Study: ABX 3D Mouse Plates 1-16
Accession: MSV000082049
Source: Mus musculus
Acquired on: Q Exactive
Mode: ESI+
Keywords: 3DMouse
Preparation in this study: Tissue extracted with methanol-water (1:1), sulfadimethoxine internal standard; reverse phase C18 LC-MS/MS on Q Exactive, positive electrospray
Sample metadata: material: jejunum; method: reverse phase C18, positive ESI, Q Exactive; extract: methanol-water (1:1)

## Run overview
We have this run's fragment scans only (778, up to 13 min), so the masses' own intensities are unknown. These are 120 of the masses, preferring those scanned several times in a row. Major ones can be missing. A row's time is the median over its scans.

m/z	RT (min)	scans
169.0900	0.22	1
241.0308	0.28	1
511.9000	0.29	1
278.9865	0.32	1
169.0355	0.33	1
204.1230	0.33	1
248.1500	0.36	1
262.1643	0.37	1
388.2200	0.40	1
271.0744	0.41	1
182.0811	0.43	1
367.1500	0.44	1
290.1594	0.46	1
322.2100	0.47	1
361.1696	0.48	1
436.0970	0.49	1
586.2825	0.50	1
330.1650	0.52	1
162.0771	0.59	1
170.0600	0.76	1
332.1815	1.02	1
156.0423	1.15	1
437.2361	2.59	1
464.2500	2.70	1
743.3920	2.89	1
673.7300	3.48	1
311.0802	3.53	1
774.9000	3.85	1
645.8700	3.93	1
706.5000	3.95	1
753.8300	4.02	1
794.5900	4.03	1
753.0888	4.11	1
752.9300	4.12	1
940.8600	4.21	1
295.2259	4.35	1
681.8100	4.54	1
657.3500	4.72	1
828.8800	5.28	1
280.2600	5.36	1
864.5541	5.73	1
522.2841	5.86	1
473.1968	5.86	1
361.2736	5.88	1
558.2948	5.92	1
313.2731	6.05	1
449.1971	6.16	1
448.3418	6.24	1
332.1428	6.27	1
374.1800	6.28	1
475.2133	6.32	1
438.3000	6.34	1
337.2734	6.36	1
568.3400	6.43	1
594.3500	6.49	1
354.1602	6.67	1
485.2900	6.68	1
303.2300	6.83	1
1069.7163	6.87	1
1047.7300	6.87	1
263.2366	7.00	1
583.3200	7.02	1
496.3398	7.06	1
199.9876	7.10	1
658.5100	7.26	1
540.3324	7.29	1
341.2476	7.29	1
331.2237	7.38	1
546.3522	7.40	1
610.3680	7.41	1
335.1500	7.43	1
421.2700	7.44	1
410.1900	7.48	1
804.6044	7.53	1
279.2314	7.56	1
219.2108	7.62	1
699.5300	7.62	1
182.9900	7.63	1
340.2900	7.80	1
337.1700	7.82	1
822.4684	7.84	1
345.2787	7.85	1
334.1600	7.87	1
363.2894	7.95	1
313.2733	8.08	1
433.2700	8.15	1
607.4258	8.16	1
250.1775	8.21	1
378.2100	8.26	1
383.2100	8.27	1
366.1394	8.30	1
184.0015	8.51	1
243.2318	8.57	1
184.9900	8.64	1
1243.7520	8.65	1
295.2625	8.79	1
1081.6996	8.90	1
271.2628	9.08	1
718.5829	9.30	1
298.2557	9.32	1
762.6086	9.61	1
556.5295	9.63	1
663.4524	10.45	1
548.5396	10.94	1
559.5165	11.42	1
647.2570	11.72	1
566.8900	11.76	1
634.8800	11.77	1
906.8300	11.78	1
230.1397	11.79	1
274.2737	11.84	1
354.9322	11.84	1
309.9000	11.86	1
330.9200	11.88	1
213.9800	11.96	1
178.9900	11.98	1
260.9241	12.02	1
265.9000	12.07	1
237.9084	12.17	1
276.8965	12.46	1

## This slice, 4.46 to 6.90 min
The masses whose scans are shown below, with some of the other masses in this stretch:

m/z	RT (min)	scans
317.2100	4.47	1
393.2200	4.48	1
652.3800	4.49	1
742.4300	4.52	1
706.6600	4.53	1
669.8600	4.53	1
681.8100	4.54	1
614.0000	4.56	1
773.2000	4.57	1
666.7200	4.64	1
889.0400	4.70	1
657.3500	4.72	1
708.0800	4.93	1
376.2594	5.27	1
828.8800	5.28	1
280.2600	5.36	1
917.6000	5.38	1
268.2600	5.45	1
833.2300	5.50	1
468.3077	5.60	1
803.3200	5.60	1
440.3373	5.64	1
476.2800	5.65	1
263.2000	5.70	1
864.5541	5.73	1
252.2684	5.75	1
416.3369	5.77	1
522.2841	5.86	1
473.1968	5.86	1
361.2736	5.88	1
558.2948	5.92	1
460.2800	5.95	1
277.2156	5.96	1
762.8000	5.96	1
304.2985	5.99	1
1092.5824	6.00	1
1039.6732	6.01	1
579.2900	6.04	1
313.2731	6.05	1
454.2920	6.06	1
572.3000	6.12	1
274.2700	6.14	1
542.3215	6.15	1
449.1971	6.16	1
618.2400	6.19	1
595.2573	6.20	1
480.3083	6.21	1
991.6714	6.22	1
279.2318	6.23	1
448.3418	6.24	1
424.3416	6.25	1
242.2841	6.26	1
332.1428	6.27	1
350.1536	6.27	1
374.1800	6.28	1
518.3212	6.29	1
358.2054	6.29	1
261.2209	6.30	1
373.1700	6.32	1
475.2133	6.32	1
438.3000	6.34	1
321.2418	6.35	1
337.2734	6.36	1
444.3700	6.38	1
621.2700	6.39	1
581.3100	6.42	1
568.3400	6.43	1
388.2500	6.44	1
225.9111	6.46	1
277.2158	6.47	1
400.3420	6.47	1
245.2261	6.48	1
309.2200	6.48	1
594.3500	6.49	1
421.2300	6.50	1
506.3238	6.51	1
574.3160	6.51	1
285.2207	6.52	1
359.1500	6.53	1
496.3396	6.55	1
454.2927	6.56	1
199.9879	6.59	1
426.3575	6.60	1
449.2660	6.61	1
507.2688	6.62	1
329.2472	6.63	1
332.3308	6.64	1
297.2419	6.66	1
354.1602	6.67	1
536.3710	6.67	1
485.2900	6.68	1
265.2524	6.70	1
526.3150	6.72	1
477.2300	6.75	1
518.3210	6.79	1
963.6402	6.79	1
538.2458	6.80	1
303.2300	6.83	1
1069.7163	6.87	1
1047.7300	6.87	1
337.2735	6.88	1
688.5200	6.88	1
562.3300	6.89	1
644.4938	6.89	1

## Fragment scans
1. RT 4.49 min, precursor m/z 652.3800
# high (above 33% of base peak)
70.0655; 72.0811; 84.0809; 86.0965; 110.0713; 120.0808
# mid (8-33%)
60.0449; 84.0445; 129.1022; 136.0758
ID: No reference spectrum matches. Candidate ion formulas, none certain: C33H54N3O10+ 0.23. Low-mass fragments fit 136.0758 C8H10NO+, 129.1022 C6H13N2O+, 120.0808 C8H10N+, 110.0713 C5H8N3+, 86.0965 C5H12N+, 84.0809 C5H10N+, 84.0445 C4H6NO+, 72.0811 C4H10N+, 70.0655 C4H8N+, 60.0449 C2H6NO+.

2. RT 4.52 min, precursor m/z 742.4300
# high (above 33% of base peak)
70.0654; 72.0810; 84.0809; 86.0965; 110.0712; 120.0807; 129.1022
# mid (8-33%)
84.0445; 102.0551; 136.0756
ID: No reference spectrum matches. No confident formula. Low-mass fragments fit 136.0756 C8H10NO+, 129.1022 C6H13N2O+, 120.0807 C8H10N+, 110.0712 C5H8N3+, 102.0551 C4H8NO2+, 86.0965 C5H12N+, 84.0809 C5H10N+, 84.0445 C4H6NO+, 72.0810 C4H10N+, 70.0654 C4H8N+.

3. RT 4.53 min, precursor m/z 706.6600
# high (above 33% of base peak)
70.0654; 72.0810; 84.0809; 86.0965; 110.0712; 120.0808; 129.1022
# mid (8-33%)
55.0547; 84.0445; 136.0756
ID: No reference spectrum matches. Candidate ion formulas, none certain: C47H84N3O+ 0.33. Low-mass fragments fit 136.0756 C8H10NO+, 129.1022 C6H13N2O+, 120.0808 C8H10N+, 110.0712 C5H8N3+, 86.0965 C5H12N+, 84.0809 C5H10N+, 84.0445 C4H6NO+, 72.0810 C4H10N+, 70.0654 C4H8N+, 55.0547 C4H7+.

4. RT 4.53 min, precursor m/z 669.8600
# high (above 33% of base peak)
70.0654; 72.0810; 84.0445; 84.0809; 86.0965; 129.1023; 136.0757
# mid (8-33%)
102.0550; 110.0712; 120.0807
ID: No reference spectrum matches. No confident formula. Low-mass fragments fit 136.0757 C8H10NO+, 129.1023 C6H13N2O+, 120.0807 C8H10N+, 110.0712 C5H8N3+, 102.0550 C4H8NO2+, 86.0965 C5H12N+, 84.0809 C5H10N+, 84.0445 C4H6NO+, 72.0810 C4H10N+, 70.0654 C4H8N+.

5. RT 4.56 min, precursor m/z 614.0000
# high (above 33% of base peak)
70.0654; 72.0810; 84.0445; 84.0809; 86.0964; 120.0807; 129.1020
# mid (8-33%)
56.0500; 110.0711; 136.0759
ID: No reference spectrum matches. No confident formula. Low-mass fragments fit 136.0759 C8H10NO+, 129.1020 C6H13N2O+, 120.0807 C8H10N+, 110.0711 C5H8N3+, 86.0964 C5H12N+, 84.0809 C5H10N+, 84.0445 C4H6NO+, 72.0810 C4H10N+, 70.0654 C4H8N+, 56.0500 C3H6N+.

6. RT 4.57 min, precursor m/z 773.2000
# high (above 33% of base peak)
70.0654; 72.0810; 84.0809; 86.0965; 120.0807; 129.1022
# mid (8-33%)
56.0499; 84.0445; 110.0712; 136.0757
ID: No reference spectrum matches. No confident formula. Low-mass fragments fit 136.0757 C8H10NO+, 129.1022 C6H13N2O+, 120.0807 C8H10N+, 110.0712 C5H8N3+, 86.0965 C5H12N+, 84.0809 C5H10N+, 84.0445 C4H6NO+, 72.0810 C4H10N+, 70.0654 C4H8N+, 56.0499 C3H6N+.

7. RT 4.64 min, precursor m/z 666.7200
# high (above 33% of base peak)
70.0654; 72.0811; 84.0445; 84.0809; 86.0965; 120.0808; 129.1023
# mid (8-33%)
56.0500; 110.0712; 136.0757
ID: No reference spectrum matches. No confident formula. Low-mass fragments fit 136.0757 C8H10NO+, 129.1023 C6H13N2O+, 120.0808 C8H10N+, 110.0712 C5H8N3+, 86.0965 C5H12N+, 84.0809 C5H10N+, 84.0445 C4H6NO+, 72.0811 C4H10N+, 70.0654 C4H8N+, 56.0500 C3H6N+.

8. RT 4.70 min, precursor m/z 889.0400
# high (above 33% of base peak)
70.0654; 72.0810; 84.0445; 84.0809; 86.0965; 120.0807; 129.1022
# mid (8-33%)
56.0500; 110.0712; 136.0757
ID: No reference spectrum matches. No confident formula. Low-mass fragments fit 136.0757 C8H10NO+, 129.1022 C6H13N2O+, 120.0807 C8H10N+, 110.0712 C5H8N3+, 86.0965 C5H12N+, 84.0809 C5H10N+, 84.0445 C4H6NO+, 72.0810 C4H10N+, 70.0654 C4H8N+, 56.0500 C3H6N+.

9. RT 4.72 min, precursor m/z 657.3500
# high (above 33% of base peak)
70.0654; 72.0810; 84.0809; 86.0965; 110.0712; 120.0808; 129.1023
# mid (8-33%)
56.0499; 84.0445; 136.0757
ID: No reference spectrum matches. No confident formula. Low-mass fragments fit 136.0757 C8H10NO+, 129.1023 C6H13N2O+, 120.0808 C8H10N+, 110.0712 C5H8N3+, 86.0965 C5H12N+, 84.0809 C5H10N+, 84.0445 C4H6NO+, 72.0810 C4H10N+, 70.0654 C4H8N+, 56.0499 C3H6N+.

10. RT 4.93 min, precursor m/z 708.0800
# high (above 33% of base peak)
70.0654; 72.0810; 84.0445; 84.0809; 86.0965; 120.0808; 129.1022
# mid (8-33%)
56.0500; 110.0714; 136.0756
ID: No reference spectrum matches. No confident formula. Low-mass fragments fit 136.0756 C8H10NO+, 129.1022 C6H13N2O+, 120.0808 C8H10N+, 110.0714 C5H8N3+, 86.0965 C5H12N+, 84.0809 C5H10N+, 84.0445 C4H6NO+, 72.0810 C4H10N+, 70.0654 C4H8N+, 56.0500 C3H6N+.

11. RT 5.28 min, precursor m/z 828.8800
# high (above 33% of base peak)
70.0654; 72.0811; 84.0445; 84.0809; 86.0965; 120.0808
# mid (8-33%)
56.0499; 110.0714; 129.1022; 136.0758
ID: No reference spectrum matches. No confident formula. Low-mass fragments fit 136.0758 C8H10NO+, 129.1022 C6H13N2O+, 120.0808 C8H10N+, 110.0714 C5H8N3+, 86.0965 C5H12N+, 84.0809 C5H10N+, 84.0445 C4H6NO+, 72.0811 C4H10N+, 70.0654 C4H8N+, 56.0499 C3H6N+.

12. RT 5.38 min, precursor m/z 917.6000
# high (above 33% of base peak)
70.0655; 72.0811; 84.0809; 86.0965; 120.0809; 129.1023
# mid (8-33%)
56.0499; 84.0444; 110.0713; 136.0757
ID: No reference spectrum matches. No confident formula. Low-mass fragments fit 136.0757 C8H10NO+, 129.1023 C6H13N2O+, 120.0809 C8H10N+, 110.0713 C5H8N3+, 86.0965 C5H12N+, 84.0809 C5H10N+, 84.0444 C4H6NO+, 72.0811 C4H10N+, 70.0655 C4H8N+, 56.0499 C3H6N+.

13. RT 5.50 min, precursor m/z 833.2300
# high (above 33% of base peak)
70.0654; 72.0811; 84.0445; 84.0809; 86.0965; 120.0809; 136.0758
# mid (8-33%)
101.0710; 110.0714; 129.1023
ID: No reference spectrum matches. No confident formula. Low-mass fragments fit 136.0758 C8H10NO+, 129.1023 C6H13N2O+, 120.0809 C8H10N+, 110.0714 C5H8N3+, 101.0710 C4H9N2O+, 86.0965 C5H12N+, 84.0809 C5H10N+, 84.0445 C4H6NO+, 72.0811 C4H10N+, 70.0654 C4H8N+.

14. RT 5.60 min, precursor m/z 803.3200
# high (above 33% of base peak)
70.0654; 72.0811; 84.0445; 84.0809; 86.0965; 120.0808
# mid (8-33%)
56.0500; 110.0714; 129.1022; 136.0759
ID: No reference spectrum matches. No confident formula. Low-mass fragments fit 136.0759 C8H10NO+, 129.1022 C6H13N2O+, 120.0808 C8H10N+, 110.0714 C5H8N3+, 86.0965 C5H12N+, 84.0809 C5H10N+, 84.0445 C4H6NO+, 72.0811 C4H10N+, 70.0654 C4H8N+, 56.0500 C3H6N+.

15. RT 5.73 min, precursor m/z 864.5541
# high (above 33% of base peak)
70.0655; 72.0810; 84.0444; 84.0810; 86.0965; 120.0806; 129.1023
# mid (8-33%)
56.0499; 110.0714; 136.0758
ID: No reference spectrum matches. No confident formula. Low-mass fragments fit 136.0758 C8H10NO+, 129.1023 C6H13N2O+, 120.0806 C8H10N+, 110.0714 C5H8N3+, 86.0965 C5H12N+, 84.0810 C5H10N+, 84.0444 C4H6NO+, 72.0810 C4H10N+, 70.0655 C4H8N+, 56.0499 C3H6N+.

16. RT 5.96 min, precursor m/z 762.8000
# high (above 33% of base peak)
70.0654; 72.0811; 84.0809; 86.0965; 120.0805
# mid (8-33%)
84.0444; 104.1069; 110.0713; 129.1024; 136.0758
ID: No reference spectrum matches. No confident formula. Low-mass fragments fit 136.0758 C8H10NO+, 129.1024 C6H13N2O+, 120.0805 C8H10N+, 110.0713 C5H8N3+, 104.1069 C5H14NO+, 86.0965 C5H12N+, 84.0809 C5H10N+, 84.0444 C4H6NO+, 72.0811 C4H10N+, 70.0654 C4H8N+.

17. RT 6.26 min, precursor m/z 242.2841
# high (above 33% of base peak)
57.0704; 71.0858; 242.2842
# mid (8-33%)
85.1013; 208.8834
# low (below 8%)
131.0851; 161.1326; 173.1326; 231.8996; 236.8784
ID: The ion is C16H36N+. Class: Organonitrogen compounds.
Fragment ions:
  57.0704 C4H9+ (loss of C12H27N)
  71.0858 C5H11+ (loss of C11H25N)
  85.1013 C6H13+ (loss of C10H23N)
  242.2842 precursor

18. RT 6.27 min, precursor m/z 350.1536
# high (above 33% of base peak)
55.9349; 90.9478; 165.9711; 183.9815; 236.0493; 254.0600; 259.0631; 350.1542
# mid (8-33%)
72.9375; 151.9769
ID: Likely iron adduct ion: FeC18H30O3+.

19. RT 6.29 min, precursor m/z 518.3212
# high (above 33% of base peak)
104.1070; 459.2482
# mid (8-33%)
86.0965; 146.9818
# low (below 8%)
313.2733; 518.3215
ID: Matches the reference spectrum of LPC 16:0: C24H50NO7P, ion [M+Na]+. (lysophosphatidylcholine).
Fragment ions:
  86.0965 C5H12N+
  104.1070 C5H14NO+
  146.9818 C2H5NaO4P+
  313.2733 C19H37O3+
  459.2482 C21H41NaO7P+ (loss of C3H9N)
  518.3215 precursor

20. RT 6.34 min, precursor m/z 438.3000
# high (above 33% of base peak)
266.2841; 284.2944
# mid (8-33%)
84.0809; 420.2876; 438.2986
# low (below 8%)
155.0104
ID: [M+H]+ of LPE O-16:1, C21H44NO6P.
Fragment ions:
  84.0809 C5H10N+
  155.0104 C3H8O5P+
  266.2841 C18H36N+ (loss of C3H9O6P)
  284.2944 C18H38NO+ (loss of C3H7O5P)
  420.2876 C21H43NO5P+ (loss of H2O)
  438.2986 precursor

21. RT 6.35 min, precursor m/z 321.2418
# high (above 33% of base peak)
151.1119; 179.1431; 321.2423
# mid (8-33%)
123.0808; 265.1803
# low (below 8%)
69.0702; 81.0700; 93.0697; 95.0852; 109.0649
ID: The ion is C20H33O3+.
Fragment ions:
  69.0702 C5H9+
  81.0700 C6H9+
  93.0697 C7H9+
  95.0852 C7H11+
  109.0649 C7H9O+
  123.0808 C8H11O+ (loss of C12H22O2)
  151.1119 C10H15O+ (loss of C10H18O2)
  179.1431 C12H19O+ (loss of C8H14O2)
  265.1803 C16H25O3+ (loss of C4H8)
  321.2423 precursor

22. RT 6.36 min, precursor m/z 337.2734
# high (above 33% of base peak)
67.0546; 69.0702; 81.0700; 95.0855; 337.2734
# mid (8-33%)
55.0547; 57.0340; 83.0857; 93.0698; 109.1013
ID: The ion is C21H37O3+.
Fragment ions:
  55.0547 C4H7+
  57.0340 C3H5O+
  67.0546 C5H7+
  69.0702 C5H9+
  81.0700 C6H9+
  83.0857 C6H11+
  93.0698 C7H9+
  95.0855 C7H11+
  109.1013 C8H13+
  337.2734 precursor

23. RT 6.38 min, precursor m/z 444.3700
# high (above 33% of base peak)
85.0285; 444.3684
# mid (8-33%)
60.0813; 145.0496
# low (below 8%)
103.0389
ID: [M+H]+ of CAR 18:0;O, C25H49NO5 (rule-based lipid annotation).
Fragment ions:
  60.0813 C3H10N+
  85.0285 C4H5O2+
  103.0389 C4H7O3+
  145.0496 C6H9O4+
  444.3684 precursor

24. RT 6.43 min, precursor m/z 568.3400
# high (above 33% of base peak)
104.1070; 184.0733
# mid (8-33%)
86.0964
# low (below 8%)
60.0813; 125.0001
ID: Lipid: LPC 22:6 (C30H50NO7P, [M+H]+). Double-bond position and branching are not determined.
Fragment ions:
  60.0813 C3H10N+
  86.0964 C5H12N+
  104.1070 C5H14NO+
  125.0001 C2H6O4P+
  184.0733 C5H15NO4P+

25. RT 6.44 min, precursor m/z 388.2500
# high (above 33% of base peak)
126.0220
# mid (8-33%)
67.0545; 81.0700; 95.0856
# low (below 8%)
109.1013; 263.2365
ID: Probably FA 18:2 amide of taurine, C20H37NO4S, as [M+H]+.
Fragment ions:
  67.0545 C5H7+
  81.0700 C6H9+
  95.0856 C7H11+
  109.1013 C8H13+
  126.0220 C2H8NO3S+
  263.2365 C18H31O+ (loss of C2H7NO3S)

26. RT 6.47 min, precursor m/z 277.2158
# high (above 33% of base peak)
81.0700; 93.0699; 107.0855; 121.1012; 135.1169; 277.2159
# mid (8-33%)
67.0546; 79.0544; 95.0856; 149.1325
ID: The ion is C18H29O2+.
Fragment ions:
  67.0546 C5H7+
  79.0544 C6H7+ (loss of C12H22O2)
  81.0700 C6H9+ (loss of C12H20O2)
  93.0699 C7H9+ (loss of C11H20O2)
  95.0856 C7H11+ (loss of C11H18O2)
  107.0855 C8H11+ (loss of C10H18O2)
  121.1012 C9H13+ (loss of C9H16O2)
  135.1169 C10H15+ (loss of C8H14O2)
  149.1325 C11H17+ (loss of C7H12O2)
  277.2159 precursor

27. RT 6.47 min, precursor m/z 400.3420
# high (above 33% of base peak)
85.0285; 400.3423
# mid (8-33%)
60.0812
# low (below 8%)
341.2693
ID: The ion is C23H46NO4+. Class: Fatty Acyls.
Fragment ions:
  60.0812 C3H10N+
  85.0285 C4H5O2+
  341.2693 C20H37O4+ (loss of C3H9N)
  400.3423 precursor

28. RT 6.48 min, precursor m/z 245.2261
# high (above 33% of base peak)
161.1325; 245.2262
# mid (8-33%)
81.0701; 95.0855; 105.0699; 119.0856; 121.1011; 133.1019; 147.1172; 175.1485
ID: The ion is C18H29+.
Fragment ions:
  81.0701 C6H9+ (loss of C12H20)
  95.0855 C7H11+ (loss of C11H18)
  105.0699 C8H9+ (loss of C10H20)
  119.0856 C9H11+ (loss of C9H18)
  121.1011 C9H13+ (loss of C9H16)
  133.1019 C10H13+ (loss of C8H16)
  147.1172 C11H15+ (loss of C7H14)
  161.1325 C12H17+ (loss of C6H12)
  175.1485 C13H19+ (loss of C5H10)
  245.2262 precursor
Possible structures for C18H30O [M+H-H2O]+ (probability):
  octadeca-7,9,12,15-tetraen-6-ol, CCC=CCC=CCC=CC=CC(O)CCCCC 0.44
  octadeca-3,6,10,12-tetraen-9-ol, CCC=CCC=CCC(O)C=CC=CCCCCC 0.06
  octadeca-4,6,9,12-tetraen-3-ol, CCCCCC=CCC=CCC=CC=CC(O)CC 0.04
  not listed 0.46

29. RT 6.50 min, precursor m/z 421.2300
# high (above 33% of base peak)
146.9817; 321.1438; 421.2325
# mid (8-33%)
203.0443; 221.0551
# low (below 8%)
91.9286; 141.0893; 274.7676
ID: C18H39NaO7P+; most likely C18H39O7P as [M+Na]+. No structure assigned. Class: Organic phosphoric acids and derivatives.
Fragment ions:
  141.0893 C6H14NaO2+
  146.9817 C2H5NaO4P+
  203.0443 C6H13NaO4P+
  221.0551 C6H15NaO5P+
  321.1438 C12H27NaO6P+ (loss of C6H12O)
  421.2325 precursor
Possible structures for C18H39O7P [M+Na]+ (probability):
  Tri(butoxyethyl)phosphate, CCCCOCCOP(=O)(OCCOCCCC)OCCOCCCC 0.17
  not listed 0.83

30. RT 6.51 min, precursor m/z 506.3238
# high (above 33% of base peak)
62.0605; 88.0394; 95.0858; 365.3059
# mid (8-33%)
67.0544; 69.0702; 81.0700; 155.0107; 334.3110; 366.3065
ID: Level 3: LPE 20:2 | C25H48NO7P | [M+H]+. Double-bond position and branching are not determined.
Fragment ions:
  62.0605 C2H8NO+
  67.0544 C5H7+
  69.0702 C5H9+
  81.0700 C6H9+
  88.0394 C3H6NO2+
  95.0858 C7H11+
  155.0107 C3H8O5P+
  334.3110 C22H40NO+ (loss of C3H9O6P)
  365.3059 C23H41O3+ (loss of C2H8NO4P)

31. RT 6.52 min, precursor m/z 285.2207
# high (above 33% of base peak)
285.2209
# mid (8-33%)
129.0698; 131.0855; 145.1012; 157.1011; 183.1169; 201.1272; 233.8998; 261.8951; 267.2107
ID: The ion is C20H29O+.
Fragment ions:
  129.0698 C10H9+ (loss of C10H20O)
  131.0855 C10H11+ (loss of C10H18O)
  145.1012 C11H13+ (loss of C9H16O)
  157.1011 C12H13+ (loss of C8H16O)
  183.1169 C14H15+ (loss of C6H14O)
  201.1272 C14H17O+ (loss of C6H12)
  267.2107 C20H27+ (loss of H2O)
  285.2209 precursor

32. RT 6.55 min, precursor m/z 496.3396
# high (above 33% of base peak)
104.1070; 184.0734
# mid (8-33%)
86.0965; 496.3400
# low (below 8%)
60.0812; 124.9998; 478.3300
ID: [M+H]+ of LPC 16:0, C24H50NO7P (rule-based lipid annotation). The spectrum gives chain length, not branching or attachment site.
Fragment ions:
  60.0812 C3H10N+
  86.0965 C5H12N+
  104.1070 C5H14NO+
  124.9998 C2H6O4P+
  184.0734 C5H15NO4P+
  478.3300 C24H49NO6P+ (loss of H2O)
  496.3400 precursor

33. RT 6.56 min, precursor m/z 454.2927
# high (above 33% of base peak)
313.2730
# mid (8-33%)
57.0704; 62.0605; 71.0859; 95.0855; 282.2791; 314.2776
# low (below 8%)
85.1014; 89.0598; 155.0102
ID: Level 3: LPE 16:0 | C21H44NO7P | [M+H]+.
Fragment ions:
  57.0704 C4H9+
  62.0605 C2H8NO+
  71.0859 C5H11+
  85.1014 C6H13+
  89.0598 C4H9O2+
  95.0855 C7H11+
  155.0102 C3H8O5P+
  282.2791 C18H36NO+ (loss of C3H9O6P)
  313.2730 C19H37O3+ (loss of C2H8NO4P)

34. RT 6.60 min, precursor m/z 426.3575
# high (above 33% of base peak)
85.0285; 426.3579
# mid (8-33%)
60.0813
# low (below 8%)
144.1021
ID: The ion is C25H48NO4+. Class: Fatty Acyls.
Fragment ions:
  60.0813 C3H10N+
  85.0285 C4H5O2+
  144.1021 C7H14NO2+
  426.3579 precursor

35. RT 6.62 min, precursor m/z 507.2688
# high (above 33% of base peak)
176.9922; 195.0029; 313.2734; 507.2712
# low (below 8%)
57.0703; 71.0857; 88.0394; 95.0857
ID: [M+Na]+ of LPG 16:0, C22H45O9P.
Fragment ions:
  57.0703 C4H9+
  71.0857 C5H11+
  95.0857 C7H11+
  176.9922 C3H7NaO5P+
  195.0029 C3H9NaO6P+
  313.2734 C19H37O3+ (loss of C3H8NaO6P)
  507.2712 precursor

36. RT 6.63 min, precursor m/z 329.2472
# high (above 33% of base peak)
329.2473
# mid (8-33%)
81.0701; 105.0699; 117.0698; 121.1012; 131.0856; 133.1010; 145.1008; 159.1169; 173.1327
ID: Probably FA 22:5;O, C22H34O3, as [M+H-H2O]+.
Fragment ions:
  81.0701 C6H9+
  105.0699 C8H9+
  117.0698 C9H9+
  121.1012 C9H13+
  131.0856 C10H11+ (loss of C12H22O2)
  133.1010 C10H13+ (loss of C12H20O2)
  145.1008 C11H13+ (loss of C11H20O2)
  159.1169 C12H15+ (loss of C10H18O2)
  173.1327 C13H17+ (loss of C9H16O2)
  329.2473 precursor

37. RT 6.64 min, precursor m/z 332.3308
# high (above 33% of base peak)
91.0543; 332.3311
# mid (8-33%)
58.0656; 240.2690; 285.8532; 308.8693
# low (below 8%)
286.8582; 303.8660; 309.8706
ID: [M]+ of C23H42N: Benzyl-dimethyl-tetradecylammonium, CCCCCCCCCCCCCC[N+](C)(C)Cc1ccccc1, or an isomer much like it. Class: Benzene and substituted derivatives.
Fragment ions:
  58.0656 C3H8N+
  91.0543 C7H7+
  240.2690 C16H34N+ (loss of C7H8)
  332.3311 precursor

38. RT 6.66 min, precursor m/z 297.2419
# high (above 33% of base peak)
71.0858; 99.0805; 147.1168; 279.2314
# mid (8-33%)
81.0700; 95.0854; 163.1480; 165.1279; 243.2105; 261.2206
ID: The ion is C18H33O3+.
Fragment ions:
  71.0858 C5H11+
  81.0700 C6H9+
  95.0854 C7H11+
  99.0805 C6H11O+ (loss of C12H22O2)
  147.1168 C11H15+
  163.1480 C12H19+ (loss of C6H14O3)
  165.1279 C11H17O+ (loss of C7H16O2)
  243.2105 C18H27+ (loss of 3 H2O)
  261.2206 C18H29O+ (loss of 2 H2O)
  279.2314 C18H31O2+ (loss of H2O)

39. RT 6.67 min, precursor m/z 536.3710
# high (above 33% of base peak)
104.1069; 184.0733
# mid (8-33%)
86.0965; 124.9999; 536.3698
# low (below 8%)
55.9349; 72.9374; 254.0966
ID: [M+H]+ of LPC 19:1, C27H54NO7P (rule-based lipid annotation).
Fragment ions:
  86.0965 C5H12N+
  104.1069 C5H14NO+
  124.9999 C2H6O4P+
  184.0733 C5H15NO4P+
  536.3698 precursor

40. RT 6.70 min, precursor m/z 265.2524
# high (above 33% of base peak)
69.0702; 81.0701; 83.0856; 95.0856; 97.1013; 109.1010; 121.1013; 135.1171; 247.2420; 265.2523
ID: FA 18:1, C18H34O2, [M+H-H2O]+ (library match).
Fragment ions:
  69.0702 C5H9+ (loss of C13H24O)
  81.0701 C6H9+ (loss of C12H24O)
  83.0856 C6H11+ (loss of C12H22O)
  95.0856 C7H11+ (loss of C11H22O)
  97.1013 C7H13+ (loss of C11H20O)
  109.1010 C8H13+ (loss of C10H20O)
  121.1013 C9H13+ (loss of C9H20O)
  135.1171 C10H15+ (loss of C8H18O)
  247.2420 C18H31+ (loss of H2O)
  265.2523 precursor

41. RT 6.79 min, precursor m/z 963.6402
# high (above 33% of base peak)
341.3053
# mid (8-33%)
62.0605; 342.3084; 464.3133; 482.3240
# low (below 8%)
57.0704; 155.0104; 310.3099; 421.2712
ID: The ion is C46H97N2O14P2+. Class: Glycerophospholipids.
Fragment ions:
  57.0704 C4H9+
  62.0605 C2H8NO+
  155.0104 C3H8O5P+
  310.3099 C20H40NO+
  341.3053 C21H41O3+
  464.3133 C23H47NO6P+
  482.3240 C23H49NO7P+

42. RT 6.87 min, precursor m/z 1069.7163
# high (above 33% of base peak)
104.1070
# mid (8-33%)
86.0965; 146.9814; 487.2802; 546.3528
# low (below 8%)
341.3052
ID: The ion is C52H108N2NaO14P2+. Class: Glycerophospholipids.
Fragment ions:
  86.0965 C5H12N+
  104.1070 C5H14NO+
  146.9814 C2H5NaO4P+

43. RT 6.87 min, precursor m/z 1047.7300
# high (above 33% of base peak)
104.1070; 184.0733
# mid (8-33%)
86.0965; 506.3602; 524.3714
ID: The ion is C52H109N2O14P2+. Class: Glycerophospholipids.
Fragment ions:
  86.0965 C5H12N+
  104.1070 C5H14NO+
  184.0733 C5H15NO4P+
  506.3602 C26H53NO6P+

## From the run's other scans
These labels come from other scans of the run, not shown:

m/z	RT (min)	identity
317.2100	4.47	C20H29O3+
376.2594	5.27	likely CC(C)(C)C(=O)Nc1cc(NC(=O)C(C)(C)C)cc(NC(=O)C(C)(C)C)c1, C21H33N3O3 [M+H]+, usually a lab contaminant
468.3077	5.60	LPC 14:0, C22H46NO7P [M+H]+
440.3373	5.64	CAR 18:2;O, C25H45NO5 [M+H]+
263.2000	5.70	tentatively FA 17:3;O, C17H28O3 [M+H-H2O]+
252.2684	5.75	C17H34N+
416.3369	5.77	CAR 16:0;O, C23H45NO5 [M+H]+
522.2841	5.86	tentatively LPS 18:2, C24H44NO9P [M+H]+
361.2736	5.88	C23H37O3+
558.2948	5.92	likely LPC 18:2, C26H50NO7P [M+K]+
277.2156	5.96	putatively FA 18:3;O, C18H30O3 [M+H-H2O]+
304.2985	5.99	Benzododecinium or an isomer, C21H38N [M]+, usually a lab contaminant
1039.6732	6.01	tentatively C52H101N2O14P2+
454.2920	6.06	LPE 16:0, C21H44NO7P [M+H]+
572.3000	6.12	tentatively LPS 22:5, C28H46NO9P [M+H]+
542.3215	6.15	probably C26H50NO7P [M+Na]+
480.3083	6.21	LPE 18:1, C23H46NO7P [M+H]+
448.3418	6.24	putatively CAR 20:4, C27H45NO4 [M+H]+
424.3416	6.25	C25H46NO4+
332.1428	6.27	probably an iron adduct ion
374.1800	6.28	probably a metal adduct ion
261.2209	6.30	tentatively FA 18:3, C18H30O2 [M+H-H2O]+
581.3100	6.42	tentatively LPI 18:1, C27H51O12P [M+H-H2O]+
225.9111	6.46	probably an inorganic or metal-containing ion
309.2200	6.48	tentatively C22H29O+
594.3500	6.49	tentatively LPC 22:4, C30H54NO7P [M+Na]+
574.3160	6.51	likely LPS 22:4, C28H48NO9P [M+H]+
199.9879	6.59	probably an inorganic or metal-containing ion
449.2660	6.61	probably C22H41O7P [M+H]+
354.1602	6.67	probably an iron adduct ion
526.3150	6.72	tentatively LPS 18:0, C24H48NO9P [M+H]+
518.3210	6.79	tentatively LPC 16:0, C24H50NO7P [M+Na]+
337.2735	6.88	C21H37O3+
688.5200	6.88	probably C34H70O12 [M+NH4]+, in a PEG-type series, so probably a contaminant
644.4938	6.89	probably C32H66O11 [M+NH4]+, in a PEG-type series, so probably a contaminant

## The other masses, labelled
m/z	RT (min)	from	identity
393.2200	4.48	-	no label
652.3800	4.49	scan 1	no label
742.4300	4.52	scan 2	no label
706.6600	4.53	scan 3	no label
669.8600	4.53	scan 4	no label
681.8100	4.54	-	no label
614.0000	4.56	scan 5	no label
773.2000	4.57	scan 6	no label
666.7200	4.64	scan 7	no label
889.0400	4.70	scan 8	no label
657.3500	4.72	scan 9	no label
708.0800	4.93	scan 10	no label
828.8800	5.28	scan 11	no label
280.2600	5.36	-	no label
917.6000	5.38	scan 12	no label
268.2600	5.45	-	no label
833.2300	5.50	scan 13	no label
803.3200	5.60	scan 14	no label
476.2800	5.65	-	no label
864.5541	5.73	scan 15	no label
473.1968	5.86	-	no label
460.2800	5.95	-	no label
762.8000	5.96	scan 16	no label
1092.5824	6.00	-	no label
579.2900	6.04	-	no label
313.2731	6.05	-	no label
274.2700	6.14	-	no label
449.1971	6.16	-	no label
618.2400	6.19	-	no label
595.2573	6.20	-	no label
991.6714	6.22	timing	probably [2M+H]+ of the molecule that gives 518.3212 (putatively LPC 16:0)
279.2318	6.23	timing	probably [M+H]+ of the molecule that gives 261.2209 (tentatively FA 18:3)
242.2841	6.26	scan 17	C16H36N+
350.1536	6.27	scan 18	probably an iron adduct ion
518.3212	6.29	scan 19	putatively LPC 16:0, C24H50NO7P [M+Na]+
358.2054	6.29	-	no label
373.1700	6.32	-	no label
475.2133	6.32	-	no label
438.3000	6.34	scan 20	LPE O-16:1, C21H44NO6P [M+H]+
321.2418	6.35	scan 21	C20H33O3+
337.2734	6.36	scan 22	C21H37O3+
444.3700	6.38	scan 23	CAR 18:0;O, C25H49NO5 [M+H]+
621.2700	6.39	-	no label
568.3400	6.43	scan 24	LPC 22:6, C30H50NO7P [M+H]+
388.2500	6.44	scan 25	likely FA 18:2 amide of taurine, C20H37NO4S [M+H]+
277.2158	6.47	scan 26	C18H29O2+
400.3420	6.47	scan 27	C23H46NO4+
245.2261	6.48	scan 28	C18H29+
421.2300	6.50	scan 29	probably C18H39O7P [M+Na]+
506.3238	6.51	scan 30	LPE 20:2, C25H48NO7P [M+H]+
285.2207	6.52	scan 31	C20H29O+
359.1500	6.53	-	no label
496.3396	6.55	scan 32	LPC 16:0, C24H50NO7P [M+H]+
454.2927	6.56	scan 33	LPE 16:0, C21H44NO7P [M+H]+
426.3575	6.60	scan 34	C25H48NO4+
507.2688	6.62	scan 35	LPG 16:0, C22H45O9P [M+Na]+
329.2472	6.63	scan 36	likely FA 22:5;O, C22H34O3 [M+H-H2O]+
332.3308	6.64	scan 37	Benzyl-dimethyl-tetradecylammonium or an isomer, C23H42N [M]+, usually a lab contaminant
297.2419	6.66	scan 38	C18H33O3+
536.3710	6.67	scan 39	LPC 19:1, C27H54NO7P [M+H]+
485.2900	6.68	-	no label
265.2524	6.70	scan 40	putatively FA 18:1, C18H34O2 [M+H-H2O]+
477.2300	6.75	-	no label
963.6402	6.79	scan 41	C46H97N2O14P2+
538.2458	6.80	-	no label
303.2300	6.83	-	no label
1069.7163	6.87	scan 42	C52H108N2NaO14P2+
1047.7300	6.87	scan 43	C52H109N2O14P2+
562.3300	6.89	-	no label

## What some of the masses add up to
- At 6.29 min, 2 masses probably come from one molecule, putatively LPC 16:0 (C24H50NO7P): 518.3212 [M+Na]+ and 991.6714 [2M+H]+.
- At 6.30 min, 2 masses probably come from one molecule, tentatively FA 18:3 (C18H30O2): 261.2209 [M+H-H2O]+ and 279.2318 [M+H]+.